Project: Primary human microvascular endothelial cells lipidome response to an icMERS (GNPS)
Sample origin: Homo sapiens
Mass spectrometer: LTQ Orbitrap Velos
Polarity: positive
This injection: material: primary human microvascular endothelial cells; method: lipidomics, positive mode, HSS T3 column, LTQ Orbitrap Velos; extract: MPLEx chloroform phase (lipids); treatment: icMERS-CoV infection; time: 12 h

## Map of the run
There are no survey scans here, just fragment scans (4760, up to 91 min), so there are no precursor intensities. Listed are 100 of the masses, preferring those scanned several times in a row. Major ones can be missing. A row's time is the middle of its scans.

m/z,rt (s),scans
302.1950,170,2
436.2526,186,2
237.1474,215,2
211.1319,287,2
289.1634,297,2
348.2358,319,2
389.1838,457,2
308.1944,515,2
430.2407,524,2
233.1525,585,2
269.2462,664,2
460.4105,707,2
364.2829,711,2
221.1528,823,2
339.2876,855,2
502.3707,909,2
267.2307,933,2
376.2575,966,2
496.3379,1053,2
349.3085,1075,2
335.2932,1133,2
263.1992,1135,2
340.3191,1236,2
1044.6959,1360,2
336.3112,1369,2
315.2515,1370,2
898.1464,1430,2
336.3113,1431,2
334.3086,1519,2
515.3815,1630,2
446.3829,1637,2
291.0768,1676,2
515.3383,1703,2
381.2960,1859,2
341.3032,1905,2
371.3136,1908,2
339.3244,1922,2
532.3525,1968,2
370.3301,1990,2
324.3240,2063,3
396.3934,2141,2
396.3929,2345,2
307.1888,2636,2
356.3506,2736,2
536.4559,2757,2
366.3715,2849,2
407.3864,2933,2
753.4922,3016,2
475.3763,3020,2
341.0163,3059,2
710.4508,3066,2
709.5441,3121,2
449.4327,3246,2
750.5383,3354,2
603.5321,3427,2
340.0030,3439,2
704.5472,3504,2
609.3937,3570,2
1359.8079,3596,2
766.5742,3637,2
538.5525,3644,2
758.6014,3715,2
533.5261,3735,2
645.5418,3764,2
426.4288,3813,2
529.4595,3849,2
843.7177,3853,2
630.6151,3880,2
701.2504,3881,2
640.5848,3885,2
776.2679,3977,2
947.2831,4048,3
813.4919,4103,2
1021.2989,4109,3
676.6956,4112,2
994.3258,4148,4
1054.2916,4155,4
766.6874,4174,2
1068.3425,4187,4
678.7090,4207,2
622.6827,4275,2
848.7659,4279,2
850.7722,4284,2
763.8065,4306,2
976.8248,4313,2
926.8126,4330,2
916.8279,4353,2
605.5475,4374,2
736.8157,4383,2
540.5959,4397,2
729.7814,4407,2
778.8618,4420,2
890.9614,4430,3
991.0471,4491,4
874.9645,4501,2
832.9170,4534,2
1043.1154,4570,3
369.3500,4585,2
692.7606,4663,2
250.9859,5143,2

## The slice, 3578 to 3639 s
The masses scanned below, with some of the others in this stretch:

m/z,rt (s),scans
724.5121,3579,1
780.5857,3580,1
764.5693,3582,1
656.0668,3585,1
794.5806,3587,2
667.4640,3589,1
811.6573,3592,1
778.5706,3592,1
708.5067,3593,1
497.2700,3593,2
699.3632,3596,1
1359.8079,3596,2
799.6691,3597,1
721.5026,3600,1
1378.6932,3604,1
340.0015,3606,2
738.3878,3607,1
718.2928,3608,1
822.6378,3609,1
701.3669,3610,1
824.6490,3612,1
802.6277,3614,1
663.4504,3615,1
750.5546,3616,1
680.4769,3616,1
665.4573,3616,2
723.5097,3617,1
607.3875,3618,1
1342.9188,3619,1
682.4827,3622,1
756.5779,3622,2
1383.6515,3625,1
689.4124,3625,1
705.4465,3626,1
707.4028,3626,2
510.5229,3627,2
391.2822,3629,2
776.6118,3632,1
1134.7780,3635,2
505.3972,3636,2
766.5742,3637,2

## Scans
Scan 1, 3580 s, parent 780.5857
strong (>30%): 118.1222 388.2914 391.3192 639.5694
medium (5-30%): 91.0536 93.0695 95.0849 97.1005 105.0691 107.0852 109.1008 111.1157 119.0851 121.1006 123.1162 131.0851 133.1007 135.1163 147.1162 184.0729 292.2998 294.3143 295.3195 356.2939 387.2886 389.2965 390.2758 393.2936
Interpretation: Composition C45H83NO7P+; not identified further.
Annotated peaks:
  91.0536 C7H7+
  93.0695 C7H9+
  95.0849 C7H11+
  97.1005 C7H13+
  105.0691 C8H9+
  107.0852 C8H11+
  109.1008 C8H13+
  111.1157 C8H15+
  118.1222 C6H16NO+
  119.0851 C9H11+
  121.1006 C9H13+
  123.1162 C9H15+
  131.0851 C10H11+
  133.1007 C10H13+
  135.1163 C10H15+
  147.1162 C11H15+
  184.0729 C5H15NO4P+
  292.2998 C20H38N+
  294.3143 C20H40N+
  356.2939 C24H38NO+
  387.2886 C25H39O3+
  391.3192 C25H43O3+
  639.5694 C43H75O3+ (C2H8NO4P lost)

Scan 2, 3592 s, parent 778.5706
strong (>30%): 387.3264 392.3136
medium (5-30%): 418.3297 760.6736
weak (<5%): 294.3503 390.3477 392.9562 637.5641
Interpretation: Composition C45H81NO7P+; not identified further. A better scan would help confirm this.
Annotated peaks:
  387.3264 C26H43O2+
  392.3136 C24H42NO3+
  418.3297 C26H44NO3+
  637.5641 C40H78O3P+ (C5H3NO4 lost)

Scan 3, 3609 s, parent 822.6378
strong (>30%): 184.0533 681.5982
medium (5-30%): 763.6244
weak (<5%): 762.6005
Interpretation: Tentative composition C48H89NO7P+. A better scan would help confirm this.

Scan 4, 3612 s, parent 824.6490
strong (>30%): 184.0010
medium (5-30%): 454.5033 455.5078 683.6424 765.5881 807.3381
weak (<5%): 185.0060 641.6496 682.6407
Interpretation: Composition C48H91NO7P+; not identified further. A better scan would help confirm this.

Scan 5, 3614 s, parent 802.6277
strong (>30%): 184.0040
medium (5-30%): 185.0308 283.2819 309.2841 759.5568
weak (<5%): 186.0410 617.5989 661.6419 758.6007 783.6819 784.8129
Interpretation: Tentative composition C45H89NO8P+.

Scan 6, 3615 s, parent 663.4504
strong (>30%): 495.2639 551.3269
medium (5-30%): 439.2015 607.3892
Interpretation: [M+H]+ of C42H63O4P; probably Tris(2,4-di-tert-butylphenyl)phosphate, CC(C)(C)c1ccc(OP(=O)(Oc2ccc(C(C)(C)C)cc2C(C)(C)C)Oc2ccc(C(C)(C)C)cc2C(C)(C)C)c(C(C)(C)C)c1 or a near isomer. Class: Organic phosphoric acids and derivatives.
Chance of each structure for C42H63O4P [M+H]+:
  Tris(2,4-di-tert-butylphenyl)phosphate, CC(C)(C)c1ccc(OP(=O)(Oc2ccc(C(C)(C)C)cc2C(C)(C)C)Oc2ccc(C(C)(C)C)cc2C(C)(C)C)c(C(C)(C)C)c1, p=0.40
  tris(3,5-ditert-butylphenyl) phosphate, CC(C)(C)c1cc(OP(=O)(Oc2cc(C(C)(C)C)cc(C(C)(C)C)c2)Oc2cc(C(C)(C)C)cc(C(C)(C)C)c2)cc(C(C)(C)C)c1, p=0.04
  not listed, p=0.56
Annotated peaks:
  439.2015 C26H32O4P+
  495.2639 C30H40O4P+ (C12H24 lost)
  551.3269 C34H48O4P+ (C8H16 lost)
  607.3892 C38H56O4P+ (C4H8 lost)

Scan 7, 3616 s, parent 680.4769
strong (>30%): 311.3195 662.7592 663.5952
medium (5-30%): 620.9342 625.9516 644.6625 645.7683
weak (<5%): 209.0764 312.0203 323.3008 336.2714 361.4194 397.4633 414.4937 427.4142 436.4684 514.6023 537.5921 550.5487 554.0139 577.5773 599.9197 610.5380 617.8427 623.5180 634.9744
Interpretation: Composition C42H67NO4P+; not identified further. Another ion of the same compound would help confirm this. Some main peaks are unassigned, so the spectrum may be mixed.

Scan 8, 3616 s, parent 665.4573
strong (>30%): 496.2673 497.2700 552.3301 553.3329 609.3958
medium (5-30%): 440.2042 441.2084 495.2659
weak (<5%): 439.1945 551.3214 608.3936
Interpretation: Composition C42H64O4P+; not identified further. The selected precursor is its M+2 isotope peak.

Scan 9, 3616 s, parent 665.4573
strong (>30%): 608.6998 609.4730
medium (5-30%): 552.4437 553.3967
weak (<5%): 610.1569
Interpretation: Composition C42H64O4P+; not identified further. The selected precursor is its M+2 isotope peak.

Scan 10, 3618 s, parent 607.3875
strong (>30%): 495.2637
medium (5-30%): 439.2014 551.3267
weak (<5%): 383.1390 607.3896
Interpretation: C38H56O4P+; most likely C38H55O4P as [M+H]+. No structure assigned.
Chance of each structure for C38H55O4P [M+H]+:
  CC(C)(C)c1ccc(OP(=O)(Oc2ccc(C(C)(C)C)cc2C(C)(C)C)Oc2ccc(C(C)(C)C)cc2C(C)(C)C)cc1 (in silico), p=0.16
  (2-tert-butylphenyl) bis(2,4-ditert-butylphenyl) phosphate, CC(C)(C)c1ccc(OP(=O)(Oc2ccccc2C(C)(C)C)Oc2ccc(C(C)(C)C)cc2C(C)(C)C)c(C(C)(C)C)c1, p=0.04
  not listed, p=0.80
Annotated peaks:
  439.2014 C26H32O4P+ (C12H24 lost)
  495.2637 C30H40O4P+ (C8H16 lost)
  551.3267 C34H48O4P+ (C4H8 lost)
  607.3896 C38H56O4P+ (precursor)

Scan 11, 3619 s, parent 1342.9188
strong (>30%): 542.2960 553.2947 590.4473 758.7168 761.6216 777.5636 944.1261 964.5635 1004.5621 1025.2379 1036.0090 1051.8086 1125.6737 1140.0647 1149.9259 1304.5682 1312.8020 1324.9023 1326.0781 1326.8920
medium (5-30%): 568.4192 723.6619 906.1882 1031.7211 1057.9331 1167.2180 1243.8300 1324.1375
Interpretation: Composition C84H130NO8P2+; not identified further. Another ion of the same compound would help confirm this. Some main peaks are unassigned, so the spectrum may be mixed.

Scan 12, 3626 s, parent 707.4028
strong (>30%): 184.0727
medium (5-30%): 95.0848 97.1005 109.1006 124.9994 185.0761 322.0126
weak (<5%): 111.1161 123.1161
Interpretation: Low-mass fragments fit 109.1006 C8H13+, 97.1005 C7H13+, 95.0848 C7H11+.

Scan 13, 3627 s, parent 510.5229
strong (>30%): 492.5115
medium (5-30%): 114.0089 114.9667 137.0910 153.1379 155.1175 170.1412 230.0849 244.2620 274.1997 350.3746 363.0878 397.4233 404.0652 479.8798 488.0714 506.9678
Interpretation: Tentative composition C33H68NO2+.

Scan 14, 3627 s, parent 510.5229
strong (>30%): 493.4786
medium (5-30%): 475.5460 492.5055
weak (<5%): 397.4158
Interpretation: Tentative composition C33H68NO2+. A better scan would help confirm this. Some main peaks are unassigned, so the spectrum may be mixed.

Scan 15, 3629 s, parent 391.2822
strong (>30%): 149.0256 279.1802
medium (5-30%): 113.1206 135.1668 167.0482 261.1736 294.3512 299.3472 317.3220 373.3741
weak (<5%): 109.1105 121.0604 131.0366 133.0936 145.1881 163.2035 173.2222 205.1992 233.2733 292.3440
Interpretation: Tentative composition C24H39O4+. Some main peaks are unassigned, so the spectrum may be mixed.

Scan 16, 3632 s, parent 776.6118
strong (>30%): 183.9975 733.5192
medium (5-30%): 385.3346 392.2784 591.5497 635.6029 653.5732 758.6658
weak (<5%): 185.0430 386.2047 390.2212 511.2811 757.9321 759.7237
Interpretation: Tentative composition C43H87NO8P+. Some main peaks are unassigned, so the spectrum may be mixed.

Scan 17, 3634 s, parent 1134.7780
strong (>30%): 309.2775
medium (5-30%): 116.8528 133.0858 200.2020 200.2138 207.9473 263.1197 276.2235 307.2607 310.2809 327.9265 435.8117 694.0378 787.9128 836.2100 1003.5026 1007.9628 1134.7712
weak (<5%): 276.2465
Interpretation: Tentative composition C60H112NO18+. A better scan would help confirm this.
Annotated peaks:
  133.0858 C6H13O3+
  307.2607 C20H35O2+
  309.2775 C20H37O2+
  1134.7712 C60H112NO18+ (precursor)

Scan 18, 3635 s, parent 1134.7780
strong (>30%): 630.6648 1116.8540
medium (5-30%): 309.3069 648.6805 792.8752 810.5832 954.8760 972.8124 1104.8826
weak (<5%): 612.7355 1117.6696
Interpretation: Tentative composition C60H112NO18+. A better scan would help confirm this. Some main peaks are unassigned, so the spectrum may be mixed.

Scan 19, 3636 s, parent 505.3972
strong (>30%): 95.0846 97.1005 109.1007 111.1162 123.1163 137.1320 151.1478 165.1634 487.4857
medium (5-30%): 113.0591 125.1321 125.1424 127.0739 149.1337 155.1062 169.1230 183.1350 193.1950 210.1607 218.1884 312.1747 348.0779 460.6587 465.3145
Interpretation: Tentative formulas, best first: C30H53N2O4+ 0.64. If right, neutral C30H52N2O4, [M+H]+. Assuming C30H53N2O4+: assigned ions: 218.1884 C15H24N+, 193.1950 C14H25+, 165.1634 C12H21+, 155.1062 C9H15O2+, 151.1478 C11H19+, 137.1320 C10H17+, 127.0739 C7H11O2+, 125.1321 C9H17+, 123.1163 C9H15+, 113.0591 C6H9O2+, 111.1162 C8H15+, 109.1007 C8H13+, 97.1005 C7H13+, 95.0846 C7H11+.

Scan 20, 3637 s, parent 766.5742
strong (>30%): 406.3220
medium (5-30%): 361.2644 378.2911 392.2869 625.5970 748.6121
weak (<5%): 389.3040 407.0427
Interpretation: Composition C44H81NO7P+; not identified further. A better scan would help confirm this.

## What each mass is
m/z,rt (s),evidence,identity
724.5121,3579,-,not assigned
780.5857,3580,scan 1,C45H83NO7P+
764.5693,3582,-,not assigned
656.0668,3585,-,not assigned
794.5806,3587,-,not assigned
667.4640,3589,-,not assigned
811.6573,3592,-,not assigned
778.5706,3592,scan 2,probably C45H81NO7P+
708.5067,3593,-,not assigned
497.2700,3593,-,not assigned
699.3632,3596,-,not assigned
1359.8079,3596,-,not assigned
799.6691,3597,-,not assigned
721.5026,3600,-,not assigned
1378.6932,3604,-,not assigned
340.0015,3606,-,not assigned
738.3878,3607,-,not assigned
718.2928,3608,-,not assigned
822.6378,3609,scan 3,tentatively C48H89NO7P+
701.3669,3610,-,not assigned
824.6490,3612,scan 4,probably C48H91NO7P+
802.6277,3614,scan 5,tentatively C45H89NO8P+
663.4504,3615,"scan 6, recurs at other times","likely Tris(2,4-di-tert-butylphenyl)phosphate or an isomer, C42H63O4P [M+H]+, usually a lab contaminant (perhaps background, or a peak's tail)"
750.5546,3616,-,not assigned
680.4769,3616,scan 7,probably C42H67NO4P+ (the spectrum may be mixed)
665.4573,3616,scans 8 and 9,perhaps an isotope peak of C42H64O4P+
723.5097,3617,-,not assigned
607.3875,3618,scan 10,probably C38H55O4P [M+H]+
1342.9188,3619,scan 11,probably C84H130NO8P2+ (the spectrum may be mixed)
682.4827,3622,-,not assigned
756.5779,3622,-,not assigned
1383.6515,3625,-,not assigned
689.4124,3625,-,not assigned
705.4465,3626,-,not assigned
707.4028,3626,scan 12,not assigned
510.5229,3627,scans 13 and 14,tentatively C33H68NO2+
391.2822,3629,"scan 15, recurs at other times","tentatively C24H39O4+ (the spectrum may be mixed) (perhaps background, or a peak's tail)"
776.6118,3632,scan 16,tentatively C43H87NO8P+ (the spectrum may be mixed)
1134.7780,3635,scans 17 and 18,tentatively C60H112NO18+
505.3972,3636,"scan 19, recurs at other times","not assigned (perhaps background, or a peak's tail)"
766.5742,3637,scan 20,probably C44H81NO7P+